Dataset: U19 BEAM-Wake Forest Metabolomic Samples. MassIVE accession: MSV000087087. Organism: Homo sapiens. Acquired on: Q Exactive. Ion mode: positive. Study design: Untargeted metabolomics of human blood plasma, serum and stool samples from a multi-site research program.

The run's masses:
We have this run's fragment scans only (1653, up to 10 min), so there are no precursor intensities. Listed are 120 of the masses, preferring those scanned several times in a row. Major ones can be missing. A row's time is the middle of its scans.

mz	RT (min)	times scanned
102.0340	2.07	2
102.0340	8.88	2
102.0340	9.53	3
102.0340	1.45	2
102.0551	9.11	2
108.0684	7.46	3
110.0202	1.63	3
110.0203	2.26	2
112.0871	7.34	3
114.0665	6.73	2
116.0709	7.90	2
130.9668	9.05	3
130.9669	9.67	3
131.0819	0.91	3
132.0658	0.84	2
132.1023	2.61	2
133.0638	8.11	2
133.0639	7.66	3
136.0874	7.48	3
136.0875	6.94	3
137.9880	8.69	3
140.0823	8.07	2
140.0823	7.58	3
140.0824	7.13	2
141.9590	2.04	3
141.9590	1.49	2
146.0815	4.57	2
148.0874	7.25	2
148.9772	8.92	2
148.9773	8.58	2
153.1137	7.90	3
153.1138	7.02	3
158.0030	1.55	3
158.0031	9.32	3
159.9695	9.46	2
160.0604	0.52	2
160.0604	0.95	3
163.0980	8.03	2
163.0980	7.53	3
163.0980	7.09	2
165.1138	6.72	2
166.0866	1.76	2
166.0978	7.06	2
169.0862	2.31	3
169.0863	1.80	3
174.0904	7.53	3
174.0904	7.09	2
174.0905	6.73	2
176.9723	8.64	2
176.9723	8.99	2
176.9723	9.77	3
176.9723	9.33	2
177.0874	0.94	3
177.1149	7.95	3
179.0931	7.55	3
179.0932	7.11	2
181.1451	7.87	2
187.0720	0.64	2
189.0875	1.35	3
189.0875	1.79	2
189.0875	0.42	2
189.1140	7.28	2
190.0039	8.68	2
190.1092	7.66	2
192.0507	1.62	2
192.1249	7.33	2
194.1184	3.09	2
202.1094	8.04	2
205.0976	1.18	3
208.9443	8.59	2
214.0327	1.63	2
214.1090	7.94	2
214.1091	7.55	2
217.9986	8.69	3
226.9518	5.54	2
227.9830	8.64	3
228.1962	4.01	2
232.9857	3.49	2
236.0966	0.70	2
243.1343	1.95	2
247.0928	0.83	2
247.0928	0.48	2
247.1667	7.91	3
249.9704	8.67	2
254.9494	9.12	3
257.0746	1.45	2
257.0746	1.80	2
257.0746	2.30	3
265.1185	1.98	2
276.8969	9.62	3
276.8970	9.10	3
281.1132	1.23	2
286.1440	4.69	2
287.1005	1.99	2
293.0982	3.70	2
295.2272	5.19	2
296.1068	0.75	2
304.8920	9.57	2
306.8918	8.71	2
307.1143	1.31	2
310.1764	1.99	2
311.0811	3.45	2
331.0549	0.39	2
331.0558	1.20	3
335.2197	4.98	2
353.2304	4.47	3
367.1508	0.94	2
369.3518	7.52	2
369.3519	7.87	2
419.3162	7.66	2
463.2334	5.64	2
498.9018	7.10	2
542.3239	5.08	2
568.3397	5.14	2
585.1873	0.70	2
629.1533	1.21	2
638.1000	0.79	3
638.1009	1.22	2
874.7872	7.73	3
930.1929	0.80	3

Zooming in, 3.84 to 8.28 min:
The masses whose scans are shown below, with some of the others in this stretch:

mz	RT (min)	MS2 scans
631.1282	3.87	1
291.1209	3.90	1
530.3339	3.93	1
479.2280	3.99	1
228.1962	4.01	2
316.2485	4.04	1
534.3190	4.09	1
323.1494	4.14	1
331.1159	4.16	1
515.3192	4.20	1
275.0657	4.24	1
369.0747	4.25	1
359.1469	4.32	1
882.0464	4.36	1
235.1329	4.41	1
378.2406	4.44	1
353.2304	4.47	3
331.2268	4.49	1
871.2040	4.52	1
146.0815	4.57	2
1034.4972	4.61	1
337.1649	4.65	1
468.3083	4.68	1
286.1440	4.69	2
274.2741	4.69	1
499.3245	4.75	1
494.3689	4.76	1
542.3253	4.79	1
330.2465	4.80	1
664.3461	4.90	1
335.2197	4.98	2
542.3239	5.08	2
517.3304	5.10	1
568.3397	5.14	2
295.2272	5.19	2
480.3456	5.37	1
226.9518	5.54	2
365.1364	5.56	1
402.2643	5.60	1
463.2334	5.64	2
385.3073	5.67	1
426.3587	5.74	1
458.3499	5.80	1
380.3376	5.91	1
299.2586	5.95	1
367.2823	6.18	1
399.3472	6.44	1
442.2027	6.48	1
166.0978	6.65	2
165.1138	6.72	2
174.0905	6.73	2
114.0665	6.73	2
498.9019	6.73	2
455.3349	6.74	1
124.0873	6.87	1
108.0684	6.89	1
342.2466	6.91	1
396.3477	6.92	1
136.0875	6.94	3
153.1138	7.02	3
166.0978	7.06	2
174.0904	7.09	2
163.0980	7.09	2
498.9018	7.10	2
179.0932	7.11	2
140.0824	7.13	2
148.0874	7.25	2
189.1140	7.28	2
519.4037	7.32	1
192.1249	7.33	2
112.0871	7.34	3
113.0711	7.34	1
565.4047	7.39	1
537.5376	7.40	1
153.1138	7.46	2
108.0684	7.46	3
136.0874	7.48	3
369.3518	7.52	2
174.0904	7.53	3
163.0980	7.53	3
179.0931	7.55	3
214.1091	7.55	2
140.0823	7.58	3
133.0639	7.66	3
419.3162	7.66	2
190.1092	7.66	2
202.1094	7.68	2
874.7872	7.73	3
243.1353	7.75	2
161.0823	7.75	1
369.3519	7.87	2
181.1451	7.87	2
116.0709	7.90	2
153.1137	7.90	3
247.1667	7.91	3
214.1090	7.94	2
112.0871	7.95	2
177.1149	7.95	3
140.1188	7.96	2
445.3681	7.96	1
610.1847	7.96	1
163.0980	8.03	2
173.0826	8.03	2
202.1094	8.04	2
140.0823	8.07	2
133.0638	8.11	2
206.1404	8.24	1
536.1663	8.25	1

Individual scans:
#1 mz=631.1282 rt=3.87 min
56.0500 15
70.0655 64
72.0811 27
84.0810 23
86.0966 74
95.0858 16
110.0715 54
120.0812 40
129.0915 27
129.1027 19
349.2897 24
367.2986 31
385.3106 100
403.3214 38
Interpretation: Low-mass fragments fit 129.1027 C6H13N2O+, 129.0915 C7H13O2+, 120.0812 C8H10N+, 110.0715 C5H8N3+, 95.0858 C7H11+, 86.0966 C5H12N+, 84.0810 C5H10N+, 72.0811 C4H10N+, 70.0655 C4H8N+, 56.0500 C3H6N+. Commonly read as 120.0812 (phenylalanine immonium), 110.0715 (histidine immonium), 86.0966 (leucine or isoleucine immonium), though other structures fit.

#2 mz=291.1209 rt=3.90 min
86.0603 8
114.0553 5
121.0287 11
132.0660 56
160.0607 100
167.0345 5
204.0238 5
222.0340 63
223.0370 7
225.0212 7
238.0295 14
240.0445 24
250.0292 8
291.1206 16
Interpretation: The ion is C14H20NaO5+. This ion alone may not settle the call. Some main peaks are unassigned, so the spectrum may be mixed.

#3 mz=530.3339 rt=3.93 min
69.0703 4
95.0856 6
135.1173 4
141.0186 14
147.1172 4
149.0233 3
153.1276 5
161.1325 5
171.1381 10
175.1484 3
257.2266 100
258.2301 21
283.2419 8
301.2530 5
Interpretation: Likely formula C27H44O9 ([M+NH4]+, ion C27H48NO9+). (p = 0.91).
Ranked candidates for C27H44O9 [M+NH4]+: Pregnanetriol 3a-O-b-glucuronide, CC(O)C1(O)CCC2C3CCC4CC(OC5OC(C(=O)O)C(O)C(O)C5O)CCC4(C)C3CCC21C (0.36) | CC(O)C1CCC2C3CC(OC4OC(C(=O)O)C(O)C(O)C4O)C4CC(O)CCC4(C)C3CCC12C (0.07) | CC(O)C1CCC2C3CC(O)C4CC(OC5OC(C(=O)O)C(O)C(O)C5O)CCC4(C)C3CCC12C (0.06) | CC12CCC(O)CC1CCC1C2CCC2(C)C(C(CO)OC3OC(C(=O)O)C(O)C(O)C3O)CCC12 (0.04) | not listed (0.47)
Peak assignments: 95.0856 C7H11+ | 135.1173 C10H15+ | 141.0186 C6H5O4+ | 147.1172 C11H15+ | 153.1276 C10H17O+ | 161.1325 C12H17+ | 171.1381 C10H19O2+ | 257.2266 C19H29+ | 283.2419 C21H31+ | 301.2530 C21H33O+

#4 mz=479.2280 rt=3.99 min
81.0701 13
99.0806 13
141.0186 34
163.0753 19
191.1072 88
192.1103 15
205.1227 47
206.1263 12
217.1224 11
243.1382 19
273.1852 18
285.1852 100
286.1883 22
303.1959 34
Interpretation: The ion is C25H35O9+. (p = 0.92).
Peak assignments: 81.0701 C6H9+ | 99.0806 C6H11O+ | 141.0186 C6H5O4+ | 163.0753 C10H11O2+ | 191.1072 C12H15O2+ | 205.1227 C13H17O2+ | 217.1224 C14H17O2+ | 243.1382 C16H19O2+ | 273.1852 C18H25O2+ | 285.1852 C19H25O2+ | 303.1959 C19H27O3+

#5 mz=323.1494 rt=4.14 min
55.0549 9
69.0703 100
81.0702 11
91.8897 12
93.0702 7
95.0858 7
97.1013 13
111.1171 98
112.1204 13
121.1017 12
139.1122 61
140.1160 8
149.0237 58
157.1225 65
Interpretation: Likely formula C17H22O6 ([M+H]+, ion C17H23O6+). (p = 0.98).
Ranked candidates for C17H22O6 [M+H]+: mono(6-carboxy-2-methylheptyl) phthalate, CC(CCCC(C)C(=O)O)COC(=O)c1ccccc1C(=O)O (0.08) | Mono-carboxy isooctyl phthalate, CC(CCCCCCC(=O)O)OC(=O)c1ccccc1C(=O)O (0.04) | not listed (0.88)
Peak assignments: 55.0549 C4H7+ | 69.0703 C5H9+ | 81.0702 C6H9+ | 93.0702 C7H9+ | 95.0858 C7H11+ | 97.1013 C7H13+ | 111.1171 C8H15+ | 121.1017 C9H13+ | 139.1122 C9H15O+ | 149.0237 C8H5O3+ | 157.1225 C9H17O2+

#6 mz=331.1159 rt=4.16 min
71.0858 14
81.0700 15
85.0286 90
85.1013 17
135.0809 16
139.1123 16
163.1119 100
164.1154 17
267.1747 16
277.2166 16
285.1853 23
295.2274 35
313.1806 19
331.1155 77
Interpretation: Tentative composition C16H20NaO6+. (p = 0.54).
Peak assignments: 71.0858 C5H11+ | 81.0700 C6H9+ | 85.0286 C4H5O2+ | 85.1013 C6H13+ | 135.0809 C9H11O+ | 139.1123 C9H15O+ | 163.1119 C11H15O+ | 331.1155 C16H20NaO6+ precursor

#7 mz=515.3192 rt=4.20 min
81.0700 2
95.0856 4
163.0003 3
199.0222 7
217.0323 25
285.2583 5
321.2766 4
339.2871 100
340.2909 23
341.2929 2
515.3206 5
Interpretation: Likely formula C25H48O9 ([M+Na]+, ion C25H48NaO9+). (p = 0.97). Likely class: Organooxygen compounds.
Ranked candidates for C25H48O9 [M+Na]+: Kribelloside D, CC(C)CCCCCCCCCCCCCOCC(O)COC1OC(C(=O)O)C(O)C(O)C1O (0.12) | not listed (0.88)
Peak assignments: 199.0222 C6H8NaO6+ | 217.0323 C6H10NaO7+ | 321.2766 C19H38NaO2+ | 339.2871 C19H40NaO3+ | 515.3206 C25H48NaO9+ precursor

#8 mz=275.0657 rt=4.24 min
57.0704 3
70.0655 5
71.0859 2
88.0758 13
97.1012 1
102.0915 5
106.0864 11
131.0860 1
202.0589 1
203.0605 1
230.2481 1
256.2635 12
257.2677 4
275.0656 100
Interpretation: Low-mass fragments fit 106.0864 C4H12NO2+, 88.0758 C4H10NO+, 71.0859 C5H11+, 70.0655 C4H8N+, 57.0704 C4H9+. Commonly read as 70.0655 (proline immonium), though other structures fit.

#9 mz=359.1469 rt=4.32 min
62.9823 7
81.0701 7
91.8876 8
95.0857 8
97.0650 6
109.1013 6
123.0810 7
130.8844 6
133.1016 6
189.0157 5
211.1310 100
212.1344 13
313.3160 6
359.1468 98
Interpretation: The ion is C18H24NaO6+. (p = 0.91).
Ranked candidates for C18H24O6 [M+Na]+: Mono-carboxy-isononyl phthalate, CC(CCCCCCCC(=O)O)OC(=O)c1ccccc1C(=O)O (0.13) | 2-(8-carboxy-5-methyloctoxy)carbonylbenzoic acid, CC(CCCCOC(=O)c1ccccc1C(=O)O)CCCC(=O)O (0.11) | mono(7-carboxy-2-methyloctyl) phthalate, CC(CCCCC(C)C(=O)O)COC(=O)c1ccccc1C(=O)O (0.07) | 2-(9-carboxynonoxycarbonyl)benzoic acid, O=C(O)CCCCCCCCCOC(=O)c1ccccc1C(=O)O (0.06) | 2-(1-butoxy-1-oxohexan-3-yl)oxycarbonylbenzoic acid, CCCCOC(=O)CC(CCC)OC(=O)c1ccccc1C(=O)O (0.06) | not listed (0.57)
Peak assignments: 81.0701 C6H9+ | 95.0857 C7H11+ | 97.0650 C6H9O+ | 109.1013 C8H13+ | 123.0810 C8H11O+ | 133.1016 C10H13+ | 189.0157 C8H6NaO4+ | 211.1310 C10H20NaO3+ | 359.1468 C18H24NaO6+ precursor

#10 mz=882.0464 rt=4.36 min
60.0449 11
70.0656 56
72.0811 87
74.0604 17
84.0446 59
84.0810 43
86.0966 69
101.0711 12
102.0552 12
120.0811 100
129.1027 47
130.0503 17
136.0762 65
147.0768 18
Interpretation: Low-mass fragments fit 147.0768 C5H11N2O3+, 136.0762 C8H10NO+, 130.0503 C5H8NO3+, 129.1027 C6H13N2O+, 120.0811 C8H10N+, 102.0552 C4H8NO2+, 101.0711 C4H9N2O+, 86.0966 C5H12N+, 84.0810 C5H10N+, 84.0446 C4H6NO+, 74.0604 C3H8NO+, 72.0811 C4H10N+, 70.0656 C4H8N+, 60.0449 C2H6NO+. Commonly read as 136.0762 (tyrosine immonium), 120.0811 (phenylalanine immonium), 86.0966 (leucine or isoleucine immonium), though other structures fit.

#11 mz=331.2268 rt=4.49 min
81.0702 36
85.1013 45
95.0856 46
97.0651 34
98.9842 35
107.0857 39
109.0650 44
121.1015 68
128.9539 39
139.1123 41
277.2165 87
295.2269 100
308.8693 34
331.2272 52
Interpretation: The ion is C21H31O3+. (p = 1.00).
Ranked candidates for C21H30O3 [M+H]+: 21-hydroxyprogesterone64-85-7, CC12CCC(=O)C=C1CCC1C2CCC2(C)C(C(=O)CO)CCC12 (0.20) | not listed (0.80)
Peak assignments: 81.0702 C6H9+ | 85.1013 C6H13+ | 95.0856 C7H11+ | 97.0651 C6H9O+ | 107.0857 C8H11+ | 109.0650 C7H9O+ | 121.1015 C9H13+ | 139.1123 C9H15O+ | 277.2165 C18H29O2+ loss of C3H2O | 331.2272 C21H31O3+ precursor

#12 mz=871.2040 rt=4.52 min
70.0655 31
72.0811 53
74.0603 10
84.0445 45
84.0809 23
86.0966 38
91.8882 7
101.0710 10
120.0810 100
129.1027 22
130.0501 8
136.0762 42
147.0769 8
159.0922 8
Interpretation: Low-mass fragments fit 159.0922 C10H11N2+, 147.0769 C5H11N2O3+, 136.0762 C8H10NO+, 130.0501 C5H8NO3+, 129.1027 C6H13N2O+, 120.0810 C8H10N+, 101.0710 C4H9N2O+, 86.0966 C5H12N+, 84.0809 C5H10N+, 84.0445 C4H6NO+, 74.0603 C3H8NO+, 72.0811 C4H10N+, 70.0655 C4H8N+. Commonly read as 136.0762 (tyrosine immonium), 120.0810 (phenylalanine immonium), 86.0966 (leucine or isoleucine immonium), though other structures fit.

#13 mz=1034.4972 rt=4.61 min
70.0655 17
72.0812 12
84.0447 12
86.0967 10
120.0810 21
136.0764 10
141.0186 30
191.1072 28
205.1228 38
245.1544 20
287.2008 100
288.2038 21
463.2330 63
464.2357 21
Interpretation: Likely formula C26H36O10 ([2M+NH4]+, ion C52H76NO20+). This ion alone may not settle the call. (p = 0.82).
Peak assignments: 70.0655 C4H8N+ | 72.0812 C4H10N+ | 84.0447 C4H6NO+ | 86.0967 C5H12N+ | 120.0810 C8H10N+ | 136.0764 C8H10NO+ | 141.0186 C6H5O4+ | 191.1072 C12H15O2+ | 205.1228 C13H17O2+ | 245.1544 C16H21O2+ | 287.2008 C19H27O2+ | 463.2330 C25H35O8+

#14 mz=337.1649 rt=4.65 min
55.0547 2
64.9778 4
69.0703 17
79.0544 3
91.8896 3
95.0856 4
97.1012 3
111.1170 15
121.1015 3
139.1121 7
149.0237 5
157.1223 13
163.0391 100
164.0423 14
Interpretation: Likely formula C18H24O6 ([M+H]+, ion C18H25O6+). (p = 0.99).
Ranked candidates for C18H24O6 [M+H]+: COC(=O)c1ccccc1C(=O)OC(C)CCCCCCC(=O)O (in silico) (0.07) | mono(7-carboxy-2-methyloctyl) phthalate, CC(CCCCC(C)C(=O)O)COC(=O)c1ccccc1C(=O)O (0.04) | not listed (0.89)
Peak assignments: 69.0703 C5H9+ | 111.1170 C8H15+ | 139.1121 C9H15O+ | 149.0237 C8H5O3+ | 157.1223 C9H17O2+ | 163.0391 C9H7O3+

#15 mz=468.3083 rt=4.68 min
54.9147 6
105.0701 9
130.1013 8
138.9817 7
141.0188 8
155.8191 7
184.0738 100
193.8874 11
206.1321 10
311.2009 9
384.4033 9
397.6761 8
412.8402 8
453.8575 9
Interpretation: Tentative composition C22H47NO7P+. (p = 0.90).
Peak assignments: 105.0701 C8H9+ | 141.0188 C6H5O4+ | 184.0738 C5H15NO4P+

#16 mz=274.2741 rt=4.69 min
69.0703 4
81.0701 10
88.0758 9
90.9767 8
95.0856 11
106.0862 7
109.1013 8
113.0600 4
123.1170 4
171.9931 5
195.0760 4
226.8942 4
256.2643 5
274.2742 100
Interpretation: The ion is C16H36NO2+. (p = 0.97).
Ranked candidates for C16H35NO2 [M+H]+: Lauryldiethanolamine, CCCCCCCCCCCCN(CCO)CCO (0.11) | not listed (0.89)
Peak assignments: 69.0703 C5H9+ | 81.0701 C6H9+ | 88.0758 C4H10NO+ | 95.0856 C7H11+ | 106.0862 C4H12NO2+ | 109.1013 C8H13+ | 123.1170 C9H15+ | 256.2643 C16H34NO+ loss of H2O | 274.2742 C16H36NO2+ precursor

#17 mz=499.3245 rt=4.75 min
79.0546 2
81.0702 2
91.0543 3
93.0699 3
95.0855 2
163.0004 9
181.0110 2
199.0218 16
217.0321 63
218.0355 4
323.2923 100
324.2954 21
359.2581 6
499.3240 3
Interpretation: Formula candidates: C25H48NaO8+, score 0.24. Losses from the precursor: C6H8O6 to 323.2923.

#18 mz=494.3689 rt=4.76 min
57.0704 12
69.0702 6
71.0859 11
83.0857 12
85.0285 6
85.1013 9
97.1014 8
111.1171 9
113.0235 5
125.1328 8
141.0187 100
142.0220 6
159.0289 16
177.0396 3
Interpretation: Low-mass fragments fit 159.0289 C6H7O5+, 141.0187 C6H5O4+, 125.1328 C9H17+, 113.0235 C5H5O3+, 111.1171 C8H15+, 97.1014 C7H13+, 85.1013 C6H13+, 85.0285 C4H5O2+, 83.0857 C6H11+, 71.0859 C5H11+, 69.0702 C5H9+, 57.0704 C4H9+.

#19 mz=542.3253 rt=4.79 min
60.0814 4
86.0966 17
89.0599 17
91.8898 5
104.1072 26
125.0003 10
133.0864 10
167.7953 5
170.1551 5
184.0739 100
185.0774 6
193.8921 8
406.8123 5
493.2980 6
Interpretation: Lipid: LPC 20:5 (C28H48NO7P, [M+H]+). The chain is known only by its carbons and double bonds.
Peak assignments: 60.0814 C3H10N+ | 86.0966 C5H12N+ | 104.1072 C5H14NO+ | 125.0003 C2H6O4P+ | 170.1551 C10H20NO+ | 184.0739 C5H15NO4P+

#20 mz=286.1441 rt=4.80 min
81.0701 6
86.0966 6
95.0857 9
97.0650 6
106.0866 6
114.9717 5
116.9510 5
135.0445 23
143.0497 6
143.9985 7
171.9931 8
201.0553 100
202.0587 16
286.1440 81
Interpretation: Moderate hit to Piperine, c1(C=CC=CC(=O)N2CCCCC2)ccc2c(c1)OCO2; C17H19NO3 as [M+H]+. The formula is firmer than the structure.
Peak assignments: 86.0966 C5H12N+ | 135.0445 C8H7O2+ | 143.0497 C10H7O+ | 201.0553 C12H9O3+ loss of C5H11N | 286.1440 C17H20NO3+ precursor

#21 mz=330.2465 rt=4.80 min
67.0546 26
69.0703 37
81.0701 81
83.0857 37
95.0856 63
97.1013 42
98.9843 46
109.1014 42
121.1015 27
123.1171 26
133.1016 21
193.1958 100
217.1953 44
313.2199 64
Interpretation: Formula C18H35NO2S ([M+H]+), rings plus double bonds: 2. No structure assigned.
Peak assignments: 67.0546 C5H7+ | 69.0703 C5H9+ | 81.0701 C6H9+ | 83.0857 C6H11+ | 95.0856 C7H11+ | 97.1013 C7H13+ | 109.1014 C8H13+ | 121.1015 C9H13+ | 123.1171 C9H15+ | 133.1016 C10H13+ | 193.1958 C14H25+ | 217.1953 C16H25+ | 313.2199 C18H33O2S+ loss of NH3

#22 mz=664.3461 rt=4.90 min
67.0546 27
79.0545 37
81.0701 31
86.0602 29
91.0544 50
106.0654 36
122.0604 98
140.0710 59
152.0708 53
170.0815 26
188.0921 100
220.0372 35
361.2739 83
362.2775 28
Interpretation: Likely formula C31H54NO12P ([M+H]+, ion C31H55NO12P+). (p = 0.92).
Ranked candidates for C31H54NO12P [M+H]+: CCCCCC=CCC=CCC=CCC=CCCCC(=O)OC(CO)COP(=O)(O)OCCNCC1(O)OCC(O)C(O)C1O (in silico) (0.14) | CCCCCC=CCC=CCC=CCC=CCCCC(=O)OCC(O)COP(=O)(O)OCCNCC1(O)OCC(O)C(O)C1O (in silico) (0.08) | not listed (0.78)
Peak assignments: 67.0546 C5H7+ | 79.0545 C6H7+ | 81.0701 C6H9+ | 86.0602 C4H8NO+ | 91.0544 C7H7+ | 106.0654 C7H8N+ | 122.0604 C7H8NO+ | 140.0710 C7H10NO2+ | 152.0708 C8H10NO2+ | 170.0815 C8H12NO3+ | 188.0921 C8H14NO4+ | 220.0372 C7H11NO5P+ | 361.2739 C23H37O3+

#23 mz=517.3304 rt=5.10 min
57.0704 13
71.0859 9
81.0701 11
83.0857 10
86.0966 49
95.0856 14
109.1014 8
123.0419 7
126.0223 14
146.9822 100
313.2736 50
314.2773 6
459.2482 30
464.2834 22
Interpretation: Low-mass fragments fit 109.1014 C8H13+, 95.0856 C7H11+, 86.0966 C5H12N+, 83.0857 C6H11+, 81.0701 C6H9+, 71.0859 C5H11+, 57.0704 C4H9+. Commonly read as 86.0966 (leucine or isoleucine immonium), though other structures fit.

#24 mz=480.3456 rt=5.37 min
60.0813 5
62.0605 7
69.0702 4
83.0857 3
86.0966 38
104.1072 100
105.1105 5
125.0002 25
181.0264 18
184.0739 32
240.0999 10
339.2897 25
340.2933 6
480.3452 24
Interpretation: Likely formula C24H50NO6P ([M+H]+, ion C24H51NO6P+). (p = 0.94).
Peak assignments: 60.0813 C3H10N+ | 62.0605 C2H8NO+ | 86.0966 C5H12N+ | 104.1072 C5H14NO+ | 125.0002 C2H6O4P+ | 181.0264 C5H10O5P+ | 184.0739 C5H15NO4P+ | 240.0999 C8H19NO5P+ | 339.2897 C21H39O3+ | 480.3452 C24H51NO6P+ precursor

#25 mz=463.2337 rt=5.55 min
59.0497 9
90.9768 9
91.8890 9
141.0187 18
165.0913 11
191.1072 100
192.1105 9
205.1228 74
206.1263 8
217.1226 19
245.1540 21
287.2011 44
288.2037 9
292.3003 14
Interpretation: The ion is C25H35O8+. (p = 0.98).
Peak assignments: 59.0497 C3H7O+ | 141.0187 C6H5O4+ | 165.0913 C10H13O2+ | 191.1072 C12H15O2+ | 205.1228 C13H17O2+ | 217.1226 C14H17O2+ | 245.1540 C16H21O2+ | 287.2011 C19H27O2+

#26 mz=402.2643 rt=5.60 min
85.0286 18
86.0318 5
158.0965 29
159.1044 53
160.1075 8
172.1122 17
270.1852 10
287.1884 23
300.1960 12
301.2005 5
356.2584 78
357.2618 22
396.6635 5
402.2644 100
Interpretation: Likely formula C24H35NO4 ([M+H]+, ion C24H36NO4+). (p = 0.94).
Peak assignments: 85.0286 C4H5O2+ | 158.0965 C11H12N+ | 159.1044 C11H13N+• | 172.1122 C12H14N+ | 270.1852 C18H24NO+ | 287.1884 C18H25NO2+• | 300.1960 C19H26NO2+ | 356.2584 C23H34NO2+ loss of CH2O2 | 402.2644 C24H36NO4+ precursor

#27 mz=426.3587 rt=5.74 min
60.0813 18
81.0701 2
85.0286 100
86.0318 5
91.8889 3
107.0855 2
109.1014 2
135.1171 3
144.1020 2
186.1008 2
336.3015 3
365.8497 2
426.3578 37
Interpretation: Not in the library, but it fragments like CAR 16:0 offset by +26.0157 = +C2H2. Ion C25H48NO4+, neutral C25H47NO4. Probably C2H2 more (two carbons and a double bond); the site is not known. The link is tentative.
Peak assignments: 60.0813 C3H10N+ | 81.0701 C6H9+ | 85.0286 C4H5O2+ | 107.0855 C8H11+ | 109.1014 C8H13+ | 144.1020 C7H14NO2+ | 426.3578 C25H48NO4+ precursor

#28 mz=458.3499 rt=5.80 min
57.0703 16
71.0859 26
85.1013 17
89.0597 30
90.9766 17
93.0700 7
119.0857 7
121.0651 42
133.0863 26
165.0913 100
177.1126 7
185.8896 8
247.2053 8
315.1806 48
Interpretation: Likely formula C25H44O6 ([M+NH4]+, ion C25H48NO6+). (p = 0.92). Likely class: Benzene and substituted derivatives.
Ranked candidates for C25H44O6 [M+NH4]+: CCCCCCC(C)(C)c1ccc(OCCOCCOCCOCCOCCO)cc1 (0.28) | CCCCCCCCCc1ccc(OCCOCCOCCOCCOCCO)cc1 (0.14) | not listed (0.58)
Peak assignments: 57.0703 C4H9+ | 71.0859 C5H11+ | 85.1013 C6H13+ | 93.0700 C7H9+ | 119.0857 C9H11+ | 121.0651 C8H9O+ | 165.0913 C10H13O2+ | 247.2053 C17H27O+ | 315.1806 C16H27O6+

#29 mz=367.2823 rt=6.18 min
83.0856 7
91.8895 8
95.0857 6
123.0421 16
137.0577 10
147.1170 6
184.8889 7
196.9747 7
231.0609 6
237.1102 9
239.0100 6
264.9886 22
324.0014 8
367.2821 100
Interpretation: Low-mass fragments fit 147.1170 C11H15+, 95.0857 C7H11+, 83.0856 C6H11+.

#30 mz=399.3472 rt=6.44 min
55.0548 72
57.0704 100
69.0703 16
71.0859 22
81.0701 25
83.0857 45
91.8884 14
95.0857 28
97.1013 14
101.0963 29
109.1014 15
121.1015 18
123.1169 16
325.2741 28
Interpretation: [M+H]+ of C24H46O4; a weak lead is 2-butoxyethyl (Z,12R)-12-hydroxyoctadec-9-enoate, CCCCCCC(O)CC=CCCCCCCCC(=O)OCCOCCCC or something close to it. (p = 0.67). Likely class: Fatty Acyls.
Peak assignments: 55.0548 C4H7+ | 57.0704 C4H9+ | 69.0703 C5H9+ | 71.0859 C5H11+ | 81.0701 C6H9+ | 83.0857 C6H11+ | 95.0857 C7H11+ | 97.1013 C7H13+ | 101.0963 C6H13O+ | 109.1014 C8H13+ | 121.1015 C9H13+ | 123.1169 C9H15+ | 325.2741 C20H37O3+ loss of C4H10O

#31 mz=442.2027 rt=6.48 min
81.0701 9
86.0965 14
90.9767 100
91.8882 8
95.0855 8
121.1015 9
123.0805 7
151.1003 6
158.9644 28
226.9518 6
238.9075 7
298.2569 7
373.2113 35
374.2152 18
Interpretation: Low-mass fragments fit 123.0805 C8H11O+, 121.1015 C9H13+, 95.0855 C7H11+, 86.0965 C5H12N+, 81.0701 C6H9+.

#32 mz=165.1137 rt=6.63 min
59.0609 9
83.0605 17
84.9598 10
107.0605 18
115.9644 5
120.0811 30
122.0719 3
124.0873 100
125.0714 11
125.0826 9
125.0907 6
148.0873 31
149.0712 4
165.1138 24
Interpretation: The ion is C8H13N4+. (p = 1.00).
Peak assignments: 59.0609 C2H7N2+ | 83.0605 C4H7N2+ loss of C4H6N2 | 107.0605 C6H7N2+ loss of C2H6N2 | 124.0873 C6H10N3+ loss of C2H3N | 125.0826 C5H9N4+ loss of C3H4 | 148.0873 C8H10N3+ loss of NH3 | 165.1138 C8H13N4+ precursor

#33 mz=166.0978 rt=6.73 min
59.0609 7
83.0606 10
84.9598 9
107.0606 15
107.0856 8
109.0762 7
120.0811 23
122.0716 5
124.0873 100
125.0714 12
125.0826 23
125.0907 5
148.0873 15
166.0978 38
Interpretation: The ion is C8H12N3O+. (p = 0.99).
Peak assignments: 59.0609 C2H7N2+ | 83.0606 C4H7N2+ loss of C4H5NO | 107.0606 C6H7N2+ loss of C2H5NO | 109.0762 C6H9N2+ loss of C2H3NO | 122.0716 C6H8N3+ loss of C2H4O | 124.0873 C6H10N3+ loss of C2H2O | 125.0714 C6H9N2O+ loss of C2H3N | 148.0873 C8H10N3+ loss of H2O | 166.0978 C8H12N3O+ precursor

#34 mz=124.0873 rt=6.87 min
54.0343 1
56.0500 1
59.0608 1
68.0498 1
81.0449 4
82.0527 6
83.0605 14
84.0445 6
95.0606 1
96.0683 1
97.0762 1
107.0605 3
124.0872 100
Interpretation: The ion is C6H10N3+. (p = 1.00).
Peak assignments: 54.0343 C3H4N+ loss of C3H6N2 | 56.0500 C3H6N+ loss of C3H4N2 | 68.0498 C4H6N+ loss of C2H4N2 | 81.0449 C4H5N2+ loss of C2H5N | 83.0605 C4H7N2+ loss of C2H3N | 95.0606 C5H7N2+ loss of CH3N | 97.0762 C5H9N2+ loss of HCN | 107.0605 C6H7N2+ loss of NH3 | 124.0872 C6H10N3+ precursor

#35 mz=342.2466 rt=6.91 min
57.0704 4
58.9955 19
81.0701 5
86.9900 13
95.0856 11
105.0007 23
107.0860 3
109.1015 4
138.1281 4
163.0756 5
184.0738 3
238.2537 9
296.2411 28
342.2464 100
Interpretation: Likely formula C19H35NO2S ([M+H]+, ion C19H36NO2S+). (p = 0.75).
Ranked candidates for C19H35NO2S [M+H]+: CCCCCCCCCCCCCCCC1=NC(C(=O)O)CS1 (in silico) (0.15) | CCCCCCCC(CCCCCCC)C1=NC(C(=O)O)CS1 (in silico) (0.03) | not listed (0.82)
Peak assignments: 57.0704 C4H9+ | 58.9955 C2H3S+ | 81.0701 C6H9+ | 86.9900 C3H3OS+ | 95.0856 C7H11+ | 105.0007 C3H5O2S+ | 107.0860 C8H11+ | 109.1015 C8H13+ | 138.1281 C9H16N+ | 163.0756 C10H11O2+ | 238.2537 C16H32N+ | 296.2411 C18H34NS+ loss of CH2O2 | 342.2464 C19H36NO2S+ precursor

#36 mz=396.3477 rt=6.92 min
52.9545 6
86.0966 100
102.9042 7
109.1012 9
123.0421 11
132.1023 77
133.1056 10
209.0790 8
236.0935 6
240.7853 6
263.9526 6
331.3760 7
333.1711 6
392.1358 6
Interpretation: Likely formula C24H45NO3 ([M+H]+, ion C24H46NO3+). This scan alone may not settle the call. (p = 0.93).
Peak assignments: 86.0966 C5H12N+ | 109.1012 C8H13+ | 132.1023 C6H14NO2+

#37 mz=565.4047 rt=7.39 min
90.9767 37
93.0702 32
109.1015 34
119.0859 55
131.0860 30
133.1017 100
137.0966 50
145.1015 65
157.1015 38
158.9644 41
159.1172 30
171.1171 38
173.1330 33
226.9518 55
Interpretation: Likely formula C40H52O2 ([M+H]+, ion C40H53O2+). (p = 0.95).
Ranked candidates for C40H52O2 [M+H]+: CC(C#CC1=C(C)CC(O)CC1(C)C)=CC=CC(C)=CC=CC=C(C)C=CC=C(C)C#CC1C(C)=CC(O)CC1(C)C (0.16) | not listed (0.84)
Peak assignments: 93.0702 C7H9+ | 109.1015 C8H13+ | 119.0859 C9H11+ | 131.0860 C10H11+ | 133.1017 C10H13+ | 137.0966 C9H13O+ | 145.1015 C11H13+ | 157.1015 C12H13+ | 159.1172 C12H15+ | 171.1171 C13H15+ | 173.1330 C13H17+

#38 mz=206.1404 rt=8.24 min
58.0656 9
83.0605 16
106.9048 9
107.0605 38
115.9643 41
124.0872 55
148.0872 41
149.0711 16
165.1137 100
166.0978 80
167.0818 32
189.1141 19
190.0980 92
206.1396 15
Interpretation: The ion is C10H16N5+. (p = 0.99).
Peak assignments: 58.0656 C3H8N+ | 83.0605 C4H7N2+ | 107.0605 C6H7N2+ loss of C4H9N3 | 124.0872 C6H10N3+ loss of C4H6N2 | 148.0872 C8H10N3+ loss of C2H6N2 | 165.1137 C8H13N4+ loss of C2H3N | 189.1141 C10H13N4+ loss of NH3 | 206.1396 C10H16N5+ precursor

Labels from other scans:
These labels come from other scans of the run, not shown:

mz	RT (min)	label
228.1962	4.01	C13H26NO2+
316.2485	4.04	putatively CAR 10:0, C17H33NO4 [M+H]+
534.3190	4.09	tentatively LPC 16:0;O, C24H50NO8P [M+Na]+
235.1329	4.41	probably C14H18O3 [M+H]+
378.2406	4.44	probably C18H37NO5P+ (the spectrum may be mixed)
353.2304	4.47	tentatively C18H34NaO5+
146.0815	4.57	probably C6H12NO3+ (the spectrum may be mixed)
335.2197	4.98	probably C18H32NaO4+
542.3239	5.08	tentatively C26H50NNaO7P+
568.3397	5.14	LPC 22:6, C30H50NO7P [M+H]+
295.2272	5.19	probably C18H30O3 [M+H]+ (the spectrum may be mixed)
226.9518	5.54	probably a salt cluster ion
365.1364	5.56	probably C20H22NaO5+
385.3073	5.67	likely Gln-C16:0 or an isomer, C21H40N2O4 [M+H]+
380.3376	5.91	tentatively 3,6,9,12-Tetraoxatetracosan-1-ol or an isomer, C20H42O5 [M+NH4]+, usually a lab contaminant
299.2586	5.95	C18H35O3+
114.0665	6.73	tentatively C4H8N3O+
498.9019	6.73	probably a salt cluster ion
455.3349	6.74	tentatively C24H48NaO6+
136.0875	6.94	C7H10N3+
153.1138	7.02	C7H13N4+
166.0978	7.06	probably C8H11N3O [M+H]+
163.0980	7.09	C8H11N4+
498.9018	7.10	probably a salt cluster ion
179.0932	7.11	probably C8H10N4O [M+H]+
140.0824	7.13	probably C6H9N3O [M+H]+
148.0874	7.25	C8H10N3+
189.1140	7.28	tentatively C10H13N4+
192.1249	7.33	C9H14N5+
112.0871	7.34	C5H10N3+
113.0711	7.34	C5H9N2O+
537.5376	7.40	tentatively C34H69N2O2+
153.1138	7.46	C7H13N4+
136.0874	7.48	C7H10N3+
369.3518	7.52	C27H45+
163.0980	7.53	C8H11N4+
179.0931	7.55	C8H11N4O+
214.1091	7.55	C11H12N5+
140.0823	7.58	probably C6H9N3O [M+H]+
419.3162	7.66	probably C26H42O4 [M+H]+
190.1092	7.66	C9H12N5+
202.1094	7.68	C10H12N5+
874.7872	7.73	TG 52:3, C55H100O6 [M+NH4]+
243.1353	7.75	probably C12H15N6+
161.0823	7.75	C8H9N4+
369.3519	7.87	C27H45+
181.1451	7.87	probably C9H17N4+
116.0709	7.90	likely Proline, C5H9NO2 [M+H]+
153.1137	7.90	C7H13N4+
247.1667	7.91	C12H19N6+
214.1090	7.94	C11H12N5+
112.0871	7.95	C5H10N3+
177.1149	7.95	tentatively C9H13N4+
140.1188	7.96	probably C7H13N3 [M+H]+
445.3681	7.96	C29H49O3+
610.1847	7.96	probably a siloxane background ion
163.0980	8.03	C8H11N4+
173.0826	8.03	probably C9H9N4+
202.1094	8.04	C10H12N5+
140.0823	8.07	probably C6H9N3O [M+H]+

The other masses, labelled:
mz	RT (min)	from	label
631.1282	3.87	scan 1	unassigned
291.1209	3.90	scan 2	probably C14H20NaO5+ (the spectrum may be mixed)
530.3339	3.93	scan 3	probably C27H44O9 [M+NH4]+
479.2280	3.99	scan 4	C25H35O9+
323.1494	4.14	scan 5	probably C17H22O6 [M+H]+
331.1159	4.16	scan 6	tentatively C16H20NaO6+
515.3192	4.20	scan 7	probably C25H48O9 [M+Na]+
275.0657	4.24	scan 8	unassigned
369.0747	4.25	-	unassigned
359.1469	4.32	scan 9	C18H24NaO6+
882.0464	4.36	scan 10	unassigned
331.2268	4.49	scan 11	C21H31O3+
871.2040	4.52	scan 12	unassigned
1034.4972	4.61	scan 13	probably C26H36O10 [2M+NH4]+
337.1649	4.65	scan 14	probably C18H24O6 [M+H]+
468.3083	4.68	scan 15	tentatively C22H47NO7P+
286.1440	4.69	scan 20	tentatively Piperine or an isomer, C17H19NO3 [M+H]+
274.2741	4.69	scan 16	C16H36NO2+
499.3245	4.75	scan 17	unassigned
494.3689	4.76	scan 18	unassigned
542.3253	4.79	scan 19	LPC 20:5, C28H48NO7P [M+H]+
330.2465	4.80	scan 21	probably C18H35NO2S [M+H]+
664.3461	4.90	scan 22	probably C31H54NO12P [M+H]+
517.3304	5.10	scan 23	unassigned
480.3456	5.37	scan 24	probably C24H50NO6P [M+H]+
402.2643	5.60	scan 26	probably C24H35NO4 [M+H]+
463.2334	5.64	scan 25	C25H35O8+
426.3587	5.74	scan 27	C25H48NO4+
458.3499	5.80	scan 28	probably C25H44O6 [M+NH4]+
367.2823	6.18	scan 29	unassigned
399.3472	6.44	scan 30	tentatively 2-butoxyethyl (Z,12R)-12-hydroxyoctadec-9-enoate or an isomer, C24H46O4 [M+H]+
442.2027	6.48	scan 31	unassigned
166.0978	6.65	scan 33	C8H12N3O+
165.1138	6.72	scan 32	C8H13N4+
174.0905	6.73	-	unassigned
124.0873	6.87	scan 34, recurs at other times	C6H10N3+ (perhaps background, or a peak's tail)
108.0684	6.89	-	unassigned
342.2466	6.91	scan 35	probably C19H35NO2S [M+H]+
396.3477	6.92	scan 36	probably C24H45NO3 [M+H]+
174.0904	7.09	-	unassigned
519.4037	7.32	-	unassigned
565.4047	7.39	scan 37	probably C40H52O2 [M+H]+
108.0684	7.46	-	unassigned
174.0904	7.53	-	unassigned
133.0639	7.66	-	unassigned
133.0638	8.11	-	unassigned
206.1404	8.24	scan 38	C10H16N5+
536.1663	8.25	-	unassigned